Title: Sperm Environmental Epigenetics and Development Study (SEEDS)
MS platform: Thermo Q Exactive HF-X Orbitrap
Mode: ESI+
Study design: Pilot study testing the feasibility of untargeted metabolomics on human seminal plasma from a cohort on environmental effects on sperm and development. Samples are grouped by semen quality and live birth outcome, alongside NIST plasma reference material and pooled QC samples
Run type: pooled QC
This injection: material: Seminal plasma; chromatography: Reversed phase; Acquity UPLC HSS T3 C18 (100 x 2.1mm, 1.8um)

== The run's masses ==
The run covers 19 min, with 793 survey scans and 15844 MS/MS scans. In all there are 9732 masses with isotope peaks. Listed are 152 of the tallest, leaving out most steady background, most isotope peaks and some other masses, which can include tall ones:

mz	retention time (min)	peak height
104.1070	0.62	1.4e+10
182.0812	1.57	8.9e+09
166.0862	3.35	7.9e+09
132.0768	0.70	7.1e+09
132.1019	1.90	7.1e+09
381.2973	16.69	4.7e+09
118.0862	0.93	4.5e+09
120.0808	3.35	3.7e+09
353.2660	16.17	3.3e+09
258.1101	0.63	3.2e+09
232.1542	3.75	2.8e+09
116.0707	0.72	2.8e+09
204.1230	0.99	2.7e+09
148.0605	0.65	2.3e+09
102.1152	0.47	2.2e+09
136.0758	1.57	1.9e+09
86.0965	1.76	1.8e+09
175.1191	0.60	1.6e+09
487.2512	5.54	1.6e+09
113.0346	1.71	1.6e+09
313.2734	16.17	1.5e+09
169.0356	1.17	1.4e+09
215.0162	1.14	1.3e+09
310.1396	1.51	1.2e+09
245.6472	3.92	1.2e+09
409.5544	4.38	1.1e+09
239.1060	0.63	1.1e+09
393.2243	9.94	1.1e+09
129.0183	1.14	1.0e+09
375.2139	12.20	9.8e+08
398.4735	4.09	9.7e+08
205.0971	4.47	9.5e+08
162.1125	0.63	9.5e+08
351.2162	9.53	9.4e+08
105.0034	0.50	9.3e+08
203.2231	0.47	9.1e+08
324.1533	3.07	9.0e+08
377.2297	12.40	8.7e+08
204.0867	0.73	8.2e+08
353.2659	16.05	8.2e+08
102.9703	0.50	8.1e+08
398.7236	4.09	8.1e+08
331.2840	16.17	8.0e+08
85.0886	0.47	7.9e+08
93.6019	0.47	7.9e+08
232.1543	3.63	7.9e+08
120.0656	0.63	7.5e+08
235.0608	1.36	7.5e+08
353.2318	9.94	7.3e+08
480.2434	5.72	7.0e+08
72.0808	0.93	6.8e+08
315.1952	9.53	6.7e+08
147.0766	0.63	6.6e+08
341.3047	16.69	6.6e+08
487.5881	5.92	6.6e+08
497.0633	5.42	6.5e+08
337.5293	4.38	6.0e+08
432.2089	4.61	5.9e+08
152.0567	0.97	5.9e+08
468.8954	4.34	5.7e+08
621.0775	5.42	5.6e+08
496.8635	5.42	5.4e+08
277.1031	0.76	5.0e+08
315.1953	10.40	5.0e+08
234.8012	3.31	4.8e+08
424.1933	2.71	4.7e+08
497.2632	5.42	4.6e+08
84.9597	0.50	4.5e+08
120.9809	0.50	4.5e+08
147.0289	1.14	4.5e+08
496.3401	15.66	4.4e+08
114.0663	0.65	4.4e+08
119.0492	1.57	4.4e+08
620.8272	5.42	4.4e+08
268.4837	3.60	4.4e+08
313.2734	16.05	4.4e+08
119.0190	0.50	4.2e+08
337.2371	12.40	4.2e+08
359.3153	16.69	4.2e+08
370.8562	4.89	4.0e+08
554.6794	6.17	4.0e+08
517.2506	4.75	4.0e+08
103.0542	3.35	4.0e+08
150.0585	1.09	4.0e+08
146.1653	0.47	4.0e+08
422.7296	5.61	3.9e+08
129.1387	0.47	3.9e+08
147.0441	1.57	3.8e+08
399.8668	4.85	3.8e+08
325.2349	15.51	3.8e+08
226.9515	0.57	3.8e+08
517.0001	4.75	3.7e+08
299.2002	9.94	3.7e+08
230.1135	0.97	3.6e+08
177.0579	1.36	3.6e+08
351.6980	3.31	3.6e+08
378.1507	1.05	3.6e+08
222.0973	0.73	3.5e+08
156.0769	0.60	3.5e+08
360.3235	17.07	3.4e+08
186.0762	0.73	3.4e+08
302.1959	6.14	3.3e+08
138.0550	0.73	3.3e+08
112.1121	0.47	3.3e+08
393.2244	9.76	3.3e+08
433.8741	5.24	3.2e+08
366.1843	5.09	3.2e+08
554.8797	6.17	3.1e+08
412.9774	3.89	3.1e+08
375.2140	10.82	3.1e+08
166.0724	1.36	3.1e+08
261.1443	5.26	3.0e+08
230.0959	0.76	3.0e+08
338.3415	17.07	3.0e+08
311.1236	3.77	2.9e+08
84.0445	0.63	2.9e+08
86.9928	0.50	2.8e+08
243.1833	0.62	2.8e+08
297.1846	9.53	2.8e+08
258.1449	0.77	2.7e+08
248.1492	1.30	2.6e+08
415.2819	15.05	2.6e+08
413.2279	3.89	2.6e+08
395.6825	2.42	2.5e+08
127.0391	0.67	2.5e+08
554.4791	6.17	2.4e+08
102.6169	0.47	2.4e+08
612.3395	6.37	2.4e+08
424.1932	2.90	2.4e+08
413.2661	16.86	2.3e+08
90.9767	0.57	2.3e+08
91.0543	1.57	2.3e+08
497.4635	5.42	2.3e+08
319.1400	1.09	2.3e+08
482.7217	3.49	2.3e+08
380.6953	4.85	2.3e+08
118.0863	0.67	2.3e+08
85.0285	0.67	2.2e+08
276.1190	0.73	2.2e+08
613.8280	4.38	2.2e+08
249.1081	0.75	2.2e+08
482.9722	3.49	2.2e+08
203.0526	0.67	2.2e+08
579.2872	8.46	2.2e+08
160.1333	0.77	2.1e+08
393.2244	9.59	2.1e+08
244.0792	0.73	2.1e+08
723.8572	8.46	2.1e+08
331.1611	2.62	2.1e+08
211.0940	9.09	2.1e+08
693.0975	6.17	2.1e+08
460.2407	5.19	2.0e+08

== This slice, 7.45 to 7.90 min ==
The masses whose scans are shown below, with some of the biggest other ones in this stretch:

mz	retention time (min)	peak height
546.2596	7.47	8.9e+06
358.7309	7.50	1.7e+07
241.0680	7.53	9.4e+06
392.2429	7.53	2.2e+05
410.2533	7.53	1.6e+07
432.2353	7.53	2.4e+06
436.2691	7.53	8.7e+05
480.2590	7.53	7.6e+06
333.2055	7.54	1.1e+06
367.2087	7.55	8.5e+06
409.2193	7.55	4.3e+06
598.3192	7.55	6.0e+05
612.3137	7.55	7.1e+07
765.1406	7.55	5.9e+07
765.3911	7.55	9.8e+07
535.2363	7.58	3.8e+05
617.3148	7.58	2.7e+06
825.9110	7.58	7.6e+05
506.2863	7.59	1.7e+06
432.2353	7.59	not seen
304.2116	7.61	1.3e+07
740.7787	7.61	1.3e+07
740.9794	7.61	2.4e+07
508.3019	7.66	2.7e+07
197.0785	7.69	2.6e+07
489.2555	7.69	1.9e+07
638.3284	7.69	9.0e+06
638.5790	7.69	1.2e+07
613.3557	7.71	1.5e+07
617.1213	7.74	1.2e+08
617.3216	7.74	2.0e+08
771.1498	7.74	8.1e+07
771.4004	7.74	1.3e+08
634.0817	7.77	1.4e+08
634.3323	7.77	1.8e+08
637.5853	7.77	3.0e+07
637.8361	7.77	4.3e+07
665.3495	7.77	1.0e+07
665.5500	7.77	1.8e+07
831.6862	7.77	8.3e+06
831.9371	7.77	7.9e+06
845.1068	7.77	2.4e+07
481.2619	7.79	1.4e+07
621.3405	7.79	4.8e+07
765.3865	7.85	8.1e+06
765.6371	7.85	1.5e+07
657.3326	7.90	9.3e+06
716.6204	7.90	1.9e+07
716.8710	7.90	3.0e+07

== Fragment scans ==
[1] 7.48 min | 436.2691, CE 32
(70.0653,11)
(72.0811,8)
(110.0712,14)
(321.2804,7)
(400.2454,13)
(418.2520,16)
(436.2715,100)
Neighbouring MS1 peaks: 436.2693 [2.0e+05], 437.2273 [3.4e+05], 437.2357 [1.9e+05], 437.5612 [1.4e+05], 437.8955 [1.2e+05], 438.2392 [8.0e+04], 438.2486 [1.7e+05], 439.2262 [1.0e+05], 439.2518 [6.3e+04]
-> The ion is C24H38NO6+. A better scan would help confirm this.

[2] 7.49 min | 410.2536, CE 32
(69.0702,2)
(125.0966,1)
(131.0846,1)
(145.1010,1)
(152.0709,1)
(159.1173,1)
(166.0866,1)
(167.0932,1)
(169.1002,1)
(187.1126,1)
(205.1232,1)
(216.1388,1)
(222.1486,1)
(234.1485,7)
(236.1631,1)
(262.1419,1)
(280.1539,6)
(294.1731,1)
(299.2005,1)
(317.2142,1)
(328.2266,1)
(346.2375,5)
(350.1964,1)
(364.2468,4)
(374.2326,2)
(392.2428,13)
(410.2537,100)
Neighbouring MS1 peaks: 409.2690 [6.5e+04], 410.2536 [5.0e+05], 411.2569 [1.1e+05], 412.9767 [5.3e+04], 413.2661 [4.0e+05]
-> The ion is C22H36NO6+. (p = 1.00).
Annotated peaks:
- 69.0702: C5H9+
- 125.0966: C8H13O+
- 145.1010: C11H13+
- 152.0709: C8H10NO2+
- 159.1173: C12H15+
- 166.0866: C9H12NO2+
- 187.1126: C13H15O+
- 205.1232: C13H17O2+
- 216.1388: C14H18NO+ (loss of C8H18O5)
- 222.1486: C13H20NO2+ (loss of C9H16O4)
- 234.1485: C14H20NO2+ (loss of C8H16O4)
- 280.1539: C15H22NO4+ (loss of C7H14O2)
- 299.2005: C20H27O2+
- 328.2266: C21H30NO2+
- 346.2375: C21H32NO3+ (loss of CH2O2 + H2O)
- 350.1964: C19H28NO5+ (loss of C3H8O)
- 374.2326: C22H32NO4+ (loss of 2 H2O)
- 392.2428: C22H34NO5+ (loss of H2O)
- 410.2537: C22H36NO6+ precursor

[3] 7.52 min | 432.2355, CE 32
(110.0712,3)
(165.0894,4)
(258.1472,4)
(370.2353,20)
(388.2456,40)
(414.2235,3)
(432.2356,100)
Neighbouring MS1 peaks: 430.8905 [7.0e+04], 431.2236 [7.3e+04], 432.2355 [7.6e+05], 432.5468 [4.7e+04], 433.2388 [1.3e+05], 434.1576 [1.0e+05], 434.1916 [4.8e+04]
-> Likely formula C22H35NO6 ([M+Na]+, ion C22H35NNaO6+). (p = 0.97).
Annotated peaks:
- 165.0894: C8H14NaO2+
- 258.1472: C14H21NNaO2+ (loss of C8H14O4)
- 370.2353: C21H33NNaO3+ (loss of CH2O3)
- 388.2456: C21H35NNaO4+ (loss of CO2)
- 432.2356: C22H35NNaO6+ precursor

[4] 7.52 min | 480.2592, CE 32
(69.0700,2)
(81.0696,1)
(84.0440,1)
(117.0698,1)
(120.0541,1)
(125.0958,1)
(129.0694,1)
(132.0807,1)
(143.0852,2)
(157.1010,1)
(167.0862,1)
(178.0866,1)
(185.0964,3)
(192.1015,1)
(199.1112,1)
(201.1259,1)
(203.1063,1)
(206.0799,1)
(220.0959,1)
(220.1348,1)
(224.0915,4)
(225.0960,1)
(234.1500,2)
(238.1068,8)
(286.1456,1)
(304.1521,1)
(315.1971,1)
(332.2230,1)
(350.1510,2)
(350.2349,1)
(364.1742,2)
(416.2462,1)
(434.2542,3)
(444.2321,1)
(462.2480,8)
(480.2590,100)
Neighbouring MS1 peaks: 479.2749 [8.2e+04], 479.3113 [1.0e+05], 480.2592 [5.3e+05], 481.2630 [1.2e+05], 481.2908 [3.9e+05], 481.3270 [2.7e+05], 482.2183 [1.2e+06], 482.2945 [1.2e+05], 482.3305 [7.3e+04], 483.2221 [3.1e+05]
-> The ion is C25H38NO8+. (p = 0.95).
Annotated peaks:
- 69.0700: C5H9+
- 81.0696: C6H9+
- 84.0440: C4H6NO+
- 117.0698: C9H9+
- 125.0958: C8H13O+
- 129.0694: C10H9+
- 132.0807: C9H10N+
- 143.0852: C11H11+
- 157.1010: C12H13+
- 167.0862: C13H11+
- 178.0866: C10H12NO2+
- 185.0964: C13H13O+
- 192.1015: C11H14NO2+
- 199.1112: C14H15O+
- 203.1063: C13H15O2+
- 224.0915: C11H14NO4+
- 234.1500: C14H20NO2+
- 238.1068: C12H16NO4+
- 332.2230: C20H30NO3+ (loss of C5H8O5)
- 350.1510: C22H22O4+•
- 434.2542: C24H36NO6+ (loss of CH2O2)
- 462.2480: C25H36NO7+ (loss of H2O)
- 480.2590: C25H38NO8+ precursor

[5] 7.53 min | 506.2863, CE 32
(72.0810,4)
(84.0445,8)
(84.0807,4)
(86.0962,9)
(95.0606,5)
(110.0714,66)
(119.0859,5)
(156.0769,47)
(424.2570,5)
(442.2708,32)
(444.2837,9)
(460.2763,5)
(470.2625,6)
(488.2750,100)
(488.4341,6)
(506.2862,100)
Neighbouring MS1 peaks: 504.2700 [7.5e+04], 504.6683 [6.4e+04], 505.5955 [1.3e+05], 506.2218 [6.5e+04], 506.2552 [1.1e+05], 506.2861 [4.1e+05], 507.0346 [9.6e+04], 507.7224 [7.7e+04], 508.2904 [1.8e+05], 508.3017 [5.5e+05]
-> Likely formula C26H39N3O7 ([M+H]+, ion C26H40N3O7+). (p = 0.79).
Annotated peaks:
- 72.0810: C4H10N+
- 84.0445: C4H6NO+
- 84.0807: C5H10N+
- 86.0962: C5H12N+
- 95.0606: C5H7N2+
- 110.0714: C5H8N3+
- 119.0859: C9H11+
- 156.0769: C6H10N3O2+
- 442.2708: C25H36N3O4+ (loss of CH2O2 + H2O)
- 488.2750: C26H38N3O6+ (loss of H2O)
- 506.2862: C26H40N3O7+ precursor

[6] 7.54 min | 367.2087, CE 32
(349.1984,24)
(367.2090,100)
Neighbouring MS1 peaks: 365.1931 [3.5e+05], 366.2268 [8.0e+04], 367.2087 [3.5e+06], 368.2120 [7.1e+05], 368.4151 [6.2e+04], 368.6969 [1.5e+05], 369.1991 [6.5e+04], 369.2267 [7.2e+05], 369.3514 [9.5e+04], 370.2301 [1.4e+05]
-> Likely formula C18H32O6 ([M+Na]+, ion C18H32NaO6+). (p = 0.96).
Annotated peaks:
- 349.1984: C18H30NaO5+ (loss of H2O)
- 367.2090: C18H32NaO6+ precursor

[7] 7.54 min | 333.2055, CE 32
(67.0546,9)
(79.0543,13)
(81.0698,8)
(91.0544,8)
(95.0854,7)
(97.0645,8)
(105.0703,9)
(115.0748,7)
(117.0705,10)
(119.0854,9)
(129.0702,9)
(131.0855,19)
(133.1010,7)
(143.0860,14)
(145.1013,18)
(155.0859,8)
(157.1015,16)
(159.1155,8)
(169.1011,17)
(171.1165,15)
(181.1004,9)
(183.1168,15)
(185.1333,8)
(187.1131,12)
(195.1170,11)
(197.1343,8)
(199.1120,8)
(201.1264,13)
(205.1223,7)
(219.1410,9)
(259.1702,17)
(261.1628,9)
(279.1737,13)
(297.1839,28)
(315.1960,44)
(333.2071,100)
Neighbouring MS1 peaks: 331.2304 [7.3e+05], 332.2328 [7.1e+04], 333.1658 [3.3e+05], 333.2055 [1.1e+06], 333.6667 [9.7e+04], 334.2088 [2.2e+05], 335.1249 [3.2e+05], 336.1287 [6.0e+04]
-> The ion is C20H29O4+. (p = 1.00).
Annotated peaks:
- 67.0546: C5H7+
- 79.0543: C6H7+
- 81.0698: C6H9+
- 91.0544: C7H7+
- 95.0854: C7H11+
- 97.0645: C6H9O+
- 105.0703: C8H9+
- 115.0748: C6H11O2+
- 117.0705: C9H9+
- 119.0854: C9H11+
- 129.0702: C10H9+
- 131.0855: C10H11+
- 133.1010: C10H13+
- 143.0860: C11H11+ (loss of C9H18O4)
- 145.1013: C11H13+ (loss of C9H16O4)
- 155.0859: C12H11+ (loss of C8H18O4)
- 157.1015: C12H13+ (loss of C8H16O4)
- 169.1011: C13H13+ (loss of C7H16O4)
- 171.1165: C13H15+ (loss of C7H14O4)
- 181.1004: C14H13+
- 183.1168: C14H15+ (loss of C6H14O4)
- 185.1333: C14H17+ (loss of C6H12O4)
- 199.1120: C14H15O+ (loss of C6H14O3)
- 205.1223: C13H17O2+ (loss of C7H12O2)
- 259.1702: C17H23O2+ (loss of C3H6O2)
- 279.1737: C20H23O+ (loss of 3 H2O)
- 315.1960: C20H27O3+ (loss of H2O)
- 333.2071: C20H29O4+ precursor

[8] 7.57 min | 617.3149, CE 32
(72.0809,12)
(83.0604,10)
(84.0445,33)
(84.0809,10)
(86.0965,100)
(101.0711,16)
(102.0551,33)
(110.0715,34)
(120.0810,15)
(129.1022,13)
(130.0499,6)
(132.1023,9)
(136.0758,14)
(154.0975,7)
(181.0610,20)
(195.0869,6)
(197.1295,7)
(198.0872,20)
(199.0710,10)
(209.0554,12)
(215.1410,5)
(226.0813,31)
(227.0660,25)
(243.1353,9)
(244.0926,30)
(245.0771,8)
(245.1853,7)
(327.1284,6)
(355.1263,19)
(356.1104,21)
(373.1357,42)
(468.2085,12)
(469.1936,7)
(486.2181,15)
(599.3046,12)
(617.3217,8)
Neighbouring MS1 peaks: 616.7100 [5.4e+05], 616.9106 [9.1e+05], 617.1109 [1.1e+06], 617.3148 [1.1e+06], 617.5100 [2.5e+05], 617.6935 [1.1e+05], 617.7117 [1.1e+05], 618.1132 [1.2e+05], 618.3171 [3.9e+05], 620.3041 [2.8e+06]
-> Likely formula C26H44N6O11 ([M+H]+, ion C26H45N6O11+). (p = 0.98).
Annotated peaks:
- 72.0809: C4H10N+
- 83.0604: C4H7N2+
- 84.0445: C4H6NO+
- 84.0809: C5H10N+
- 86.0965: C5H12N+
- 101.0711: C4H9N2O+
- 102.0551: C4H8NO2+
- 110.0715: C5H8N3+
- 120.0810: C8H10N+
- 129.1022: C6H13N2O+
- 130.0499: C5H8NO3+
- 132.1023: C6H14NO2+
- 136.0758: C8H10NO+
- 154.0975: C7H12N3O+
- 181.0610: C8H9N2O3+
- 197.1295: C10H17N2O2+
- 198.0872: C8H12N3O3+
- 199.0710: C8H11N2O4+
- 209.0554: C9H9N2O4+
- 226.0813: C7H10N6O3+•
- 227.0660: C9H11N2O5+
- 243.1353: C12H15N6+
- 244.0926: C9H14N3O5+
- 245.0771: C9H13N2O6+
- 245.1853: C12H25N2O3+
- 327.1284: C12H23O10+
- 373.1357: C14H21N4O8+
- 468.2085: C20H30N5O8+ (loss of C6H15NO3)
- 469.1936: C20H29N4O9+ (loss of C6H16N2O2)
- 486.2181: C20H32N5O9+ (loss of C6H13NO2)
- 599.3046: C26H43N6O10+ (loss of H2O)
- 617.3217: C26H45N6O11+ precursor

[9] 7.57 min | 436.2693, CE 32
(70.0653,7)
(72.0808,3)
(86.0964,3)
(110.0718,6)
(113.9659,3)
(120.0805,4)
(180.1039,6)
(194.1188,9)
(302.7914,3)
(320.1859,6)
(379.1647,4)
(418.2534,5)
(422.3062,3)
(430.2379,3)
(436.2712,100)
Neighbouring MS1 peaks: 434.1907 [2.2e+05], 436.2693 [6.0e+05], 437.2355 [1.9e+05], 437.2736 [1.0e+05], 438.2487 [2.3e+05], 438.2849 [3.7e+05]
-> The ion is C24H38NO6+. A better scan would help confirm this.

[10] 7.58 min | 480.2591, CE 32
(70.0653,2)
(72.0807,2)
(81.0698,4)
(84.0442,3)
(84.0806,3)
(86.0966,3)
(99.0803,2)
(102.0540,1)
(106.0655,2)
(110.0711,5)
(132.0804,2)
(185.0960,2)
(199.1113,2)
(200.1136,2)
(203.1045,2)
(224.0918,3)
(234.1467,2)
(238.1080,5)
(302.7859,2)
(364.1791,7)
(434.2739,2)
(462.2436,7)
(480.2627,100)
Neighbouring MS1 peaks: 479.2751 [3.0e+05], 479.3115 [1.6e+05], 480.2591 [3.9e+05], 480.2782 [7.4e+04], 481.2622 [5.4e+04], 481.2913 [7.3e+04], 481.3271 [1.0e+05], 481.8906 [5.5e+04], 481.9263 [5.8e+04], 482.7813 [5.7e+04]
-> Small ions: 132.0804 C9H10N+, 110.0711 C5H8N3+, 106.0655 C7H8N+, 99.0803 C6H11O+, 86.0966 C5H12N+, 84.0806 C5H10N+, 84.0442 C4H6NO+, 81.0698 C6H9+, 72.0807 C4H10N+, 70.0653 C4H8N+. Possible markers: 110.0711 (histidine immonium), 86.0966 (leucine or isoleucine immonium), 84.0806 (lysine or pipecolate immonium). Formula: undetermined. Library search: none.

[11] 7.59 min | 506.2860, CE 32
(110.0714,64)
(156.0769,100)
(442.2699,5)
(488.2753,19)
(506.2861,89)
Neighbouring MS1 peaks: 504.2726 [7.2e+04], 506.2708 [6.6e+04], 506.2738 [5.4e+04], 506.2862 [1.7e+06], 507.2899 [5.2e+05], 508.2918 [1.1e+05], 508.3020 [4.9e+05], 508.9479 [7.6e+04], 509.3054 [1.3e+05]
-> Likely formula C26H39N3O7 ([M+H]+, ion C26H40N3O7+). (p = 0.83).
Annotated peaks:
- 110.0714: C5H8N3+
- 156.0769: C6H10N3O2+
- 442.2699: C25H36N3O4+ (loss of CH2O2 + H2O)
- 488.2753: C26H38N3O6+ (loss of H2O)
- 506.2861: C26H40N3O7+ precursor

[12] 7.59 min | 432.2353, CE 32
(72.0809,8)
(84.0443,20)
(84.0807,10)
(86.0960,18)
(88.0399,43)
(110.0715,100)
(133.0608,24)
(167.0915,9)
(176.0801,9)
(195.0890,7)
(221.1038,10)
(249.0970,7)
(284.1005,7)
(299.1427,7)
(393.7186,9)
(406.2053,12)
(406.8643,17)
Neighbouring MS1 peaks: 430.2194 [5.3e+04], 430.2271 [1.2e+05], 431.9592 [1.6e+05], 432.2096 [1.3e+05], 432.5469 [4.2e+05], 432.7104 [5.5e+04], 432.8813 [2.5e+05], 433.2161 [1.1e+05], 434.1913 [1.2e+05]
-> Ion formula probably C22H35NNaO6+. This ion alone may not settle the call.

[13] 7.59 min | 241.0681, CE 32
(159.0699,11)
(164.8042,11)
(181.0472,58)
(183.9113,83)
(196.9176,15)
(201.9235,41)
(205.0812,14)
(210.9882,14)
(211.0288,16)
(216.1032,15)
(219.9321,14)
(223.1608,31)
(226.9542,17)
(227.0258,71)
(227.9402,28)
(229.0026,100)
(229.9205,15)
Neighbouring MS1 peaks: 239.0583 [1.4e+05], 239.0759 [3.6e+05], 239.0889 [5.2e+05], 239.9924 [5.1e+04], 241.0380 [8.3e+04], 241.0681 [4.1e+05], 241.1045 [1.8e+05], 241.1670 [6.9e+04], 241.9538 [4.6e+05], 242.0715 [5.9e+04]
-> The ion is C9H14NaO6+. Much of the strong signal is not assigned to this ion.

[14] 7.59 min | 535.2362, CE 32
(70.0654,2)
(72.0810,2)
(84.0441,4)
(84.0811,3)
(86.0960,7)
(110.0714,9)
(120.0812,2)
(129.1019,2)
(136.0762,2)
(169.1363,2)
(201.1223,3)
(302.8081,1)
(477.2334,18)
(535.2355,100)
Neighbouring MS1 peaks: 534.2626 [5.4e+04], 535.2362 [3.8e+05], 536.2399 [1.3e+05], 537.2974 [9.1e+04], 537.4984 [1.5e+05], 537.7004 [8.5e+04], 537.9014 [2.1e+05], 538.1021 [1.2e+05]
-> Small ions: 136.0762 C8H10NO+, 129.1019 C6H13N2O+, 120.0812 C8H10N+, 110.0714 C5H8N3+, 86.0960 C5H12N+, 84.0811 C5H10N+, 84.0441 C4H6NO+, 72.0810 C4H10N+, 70.0654 C4H8N+. Possible markers: 110.0714 (histidine immonium), 86.0960 (leucine or isoleucine immonium), 84.0811 (lysine or pipecolate immonium). Formula: undetermined. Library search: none.

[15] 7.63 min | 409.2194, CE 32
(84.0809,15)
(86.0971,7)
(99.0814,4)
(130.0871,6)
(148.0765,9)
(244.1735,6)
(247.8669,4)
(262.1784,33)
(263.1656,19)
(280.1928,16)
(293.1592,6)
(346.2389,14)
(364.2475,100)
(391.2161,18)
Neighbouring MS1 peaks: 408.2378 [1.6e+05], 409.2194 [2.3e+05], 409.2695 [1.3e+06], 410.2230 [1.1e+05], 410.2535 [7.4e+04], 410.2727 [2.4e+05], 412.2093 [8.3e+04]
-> Small ions: 86.0971 C5H12N+, 84.0809 C5H10N+. Possible markers: 84.0809 (lysine or pipecolate immonium). Formula: undetermined. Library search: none. The spectrum may be mixed.

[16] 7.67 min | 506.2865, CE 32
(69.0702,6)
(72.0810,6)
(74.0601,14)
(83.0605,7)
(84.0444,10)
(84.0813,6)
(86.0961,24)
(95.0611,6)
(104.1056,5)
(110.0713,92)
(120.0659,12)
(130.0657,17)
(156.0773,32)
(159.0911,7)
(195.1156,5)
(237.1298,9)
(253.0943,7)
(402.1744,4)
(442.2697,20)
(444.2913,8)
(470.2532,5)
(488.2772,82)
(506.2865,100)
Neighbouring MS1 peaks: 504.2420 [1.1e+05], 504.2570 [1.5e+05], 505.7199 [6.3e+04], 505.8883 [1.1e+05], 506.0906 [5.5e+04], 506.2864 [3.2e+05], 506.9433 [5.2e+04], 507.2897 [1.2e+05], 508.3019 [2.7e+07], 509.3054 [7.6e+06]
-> Likely formula C26H39N3O7 ([M+H]+, ion C26H40N3O7+). A better scan would help confirm this. (p = 0.72).
Annotated peaks:
- 69.0702: C5H9+
- 72.0810: C4H10N+
- 74.0601: C3H8NO+
- 83.0605: C4H7N2+
- 84.0444: C4H6NO+
- 84.0813: C5H10N+
- 86.0961: C5H12N+
- 95.0611: C5H7N2+
- 110.0713: C5H8N3+
- 120.0659: C4H10NO3+
- 130.0657: C9H8N+
- 156.0773: C6H10N3O2+
- 159.0911: C10H11N2+
- 442.2697: C25H36N3O4+ (loss of CH2O2 + H2O)
- 488.2772: C26H38N3O6+ (loss of H2O)
- 506.2865: C26H40N3O7+ precursor

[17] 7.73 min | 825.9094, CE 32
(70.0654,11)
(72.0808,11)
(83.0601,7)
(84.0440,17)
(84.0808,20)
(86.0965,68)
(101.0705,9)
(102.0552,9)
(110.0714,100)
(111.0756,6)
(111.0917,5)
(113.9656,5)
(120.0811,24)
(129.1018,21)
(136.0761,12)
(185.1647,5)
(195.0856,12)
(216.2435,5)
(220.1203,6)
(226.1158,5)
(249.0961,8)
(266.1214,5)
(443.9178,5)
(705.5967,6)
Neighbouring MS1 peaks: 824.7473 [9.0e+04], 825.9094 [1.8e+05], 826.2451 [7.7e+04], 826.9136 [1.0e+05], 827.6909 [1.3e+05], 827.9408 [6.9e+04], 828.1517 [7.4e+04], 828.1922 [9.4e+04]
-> Small ions: 136.0761 C8H10NO+, 120.0811 C8H10N+, 110.0714 C5H8N3+, 102.0552 C4H8NO2+, 101.0705 C4H9N2O+, 86.0965 C5H12N+, 84.0808 C5H10N+, 84.0440 C4H6NO+, 83.0601 C4H7N2+, 72.0808 C4H10N+, 70.0654 C4H8N+. Possible markers: 120.0811 (phenylalanine immonium), 110.0714 (histidine immonium), 86.0965 (leucine or isoleucine immonium). Formula: undetermined. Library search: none.

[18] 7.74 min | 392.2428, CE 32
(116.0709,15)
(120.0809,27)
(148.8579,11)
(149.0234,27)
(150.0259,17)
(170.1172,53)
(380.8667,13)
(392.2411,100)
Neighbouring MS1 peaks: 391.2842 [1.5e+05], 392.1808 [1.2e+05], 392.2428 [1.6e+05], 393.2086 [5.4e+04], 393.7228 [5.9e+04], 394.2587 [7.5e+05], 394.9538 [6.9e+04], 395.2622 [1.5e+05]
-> Ion formula probably C22H34NO5+. (p = 0.68) The spectrum may be mixed.
Annotated peaks:
- 116.0709: C5H10NO2+
- 120.0809: C8H10N+
- 149.0234: C8H5O3+
- 170.1172: C9H16NO2+
- 392.2411: C22H34NO5+ precursor
Ranked candidates:
- 20% CC(=O)NC1CC(C)C(CC=C(C)C=CC2OC(C)(O)CC3(CO3)C2O)OC1C as [M+H-H2O]+
- 5% COC(C(C)C(=O)OCCc1ccccc1)C1CCCN1C(=O)OC(C)(C)C as [M+H]+
- 75% not listed

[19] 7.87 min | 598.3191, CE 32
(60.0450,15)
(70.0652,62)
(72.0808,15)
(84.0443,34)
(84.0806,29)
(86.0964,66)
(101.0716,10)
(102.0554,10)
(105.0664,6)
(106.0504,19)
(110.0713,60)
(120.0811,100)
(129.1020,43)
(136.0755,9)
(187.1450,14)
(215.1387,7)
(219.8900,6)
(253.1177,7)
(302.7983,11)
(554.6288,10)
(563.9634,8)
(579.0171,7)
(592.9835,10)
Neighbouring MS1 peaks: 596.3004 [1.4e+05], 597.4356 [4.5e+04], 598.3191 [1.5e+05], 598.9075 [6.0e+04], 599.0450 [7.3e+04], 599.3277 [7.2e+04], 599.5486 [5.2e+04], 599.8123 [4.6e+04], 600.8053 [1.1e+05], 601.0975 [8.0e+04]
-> Small ions: 136.0755 C8H10NO+, 129.1020 C6H13N2O+, 120.0811 C8H10N+, 110.0713 C5H8N3+, 106.0504 C3H8NO3+, 105.0664 C3H9N2O2+, 102.0554 C4H8NO2+, 101.0716 C4H9N2O+, 86.0964 C5H12N+, 84.0806 C5H10N+, 84.0443 C4H6NO+, 72.0808 C4H10N+, 70.0652 C4H8N+, 60.0450 C2H6NO+. Possible markers: 120.0811 (phenylalanine immonium), 110.0713 (histidine immonium), 86.0964 (leucine or isoleucine immonium). Formula: undetermined. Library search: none. The spectrum may be mixed.

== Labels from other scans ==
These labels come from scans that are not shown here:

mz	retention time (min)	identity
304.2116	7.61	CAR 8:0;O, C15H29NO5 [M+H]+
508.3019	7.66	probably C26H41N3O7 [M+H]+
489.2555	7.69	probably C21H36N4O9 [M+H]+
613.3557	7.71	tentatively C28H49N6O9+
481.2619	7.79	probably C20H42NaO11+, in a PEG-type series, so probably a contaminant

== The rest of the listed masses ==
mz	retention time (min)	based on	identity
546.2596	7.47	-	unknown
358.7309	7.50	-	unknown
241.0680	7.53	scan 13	probably C9H14NaO6+ (the spectrum may be mixed)
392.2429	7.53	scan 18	tentatively C22H34NO5+ (the spectrum may be mixed)
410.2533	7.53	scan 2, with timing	probably [M+H]+ of the molecule that gives 432.2353 (C22H35NO6)
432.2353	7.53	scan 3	probably C22H35NO6 [M+Na]+
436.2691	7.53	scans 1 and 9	probably C24H38NO6+
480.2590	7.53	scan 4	C25H38NO8+
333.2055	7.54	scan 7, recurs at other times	C20H29O4+ (perhaps background, or a peak's tail)
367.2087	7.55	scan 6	probably C18H32O6 [M+Na]+
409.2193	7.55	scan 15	unknown
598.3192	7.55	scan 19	unknown
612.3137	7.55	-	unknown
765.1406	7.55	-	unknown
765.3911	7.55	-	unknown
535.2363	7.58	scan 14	unknown
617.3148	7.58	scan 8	probably C26H44N6O11 [M+H]+
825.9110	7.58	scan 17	unknown
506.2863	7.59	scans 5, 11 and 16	probably C26H39N3O7 [M+H]+
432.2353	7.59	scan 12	tentatively C22H35NNaO6+ (not in the survey scan, so doubtful)
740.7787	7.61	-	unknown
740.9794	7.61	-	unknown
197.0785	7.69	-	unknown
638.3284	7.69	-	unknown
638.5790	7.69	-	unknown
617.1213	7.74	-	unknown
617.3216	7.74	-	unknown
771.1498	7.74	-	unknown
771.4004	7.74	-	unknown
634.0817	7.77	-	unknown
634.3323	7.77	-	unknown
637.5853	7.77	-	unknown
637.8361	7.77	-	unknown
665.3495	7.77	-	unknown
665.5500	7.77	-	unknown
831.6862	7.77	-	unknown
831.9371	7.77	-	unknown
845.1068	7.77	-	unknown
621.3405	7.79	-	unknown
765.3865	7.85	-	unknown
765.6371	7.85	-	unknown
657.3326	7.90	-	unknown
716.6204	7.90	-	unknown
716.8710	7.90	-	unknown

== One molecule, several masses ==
- At 7.53 min, 2 masses probably come from one molecule, C22H35NO6: 432.2353 [M+Na]+ and 410.2533 [M+H]+.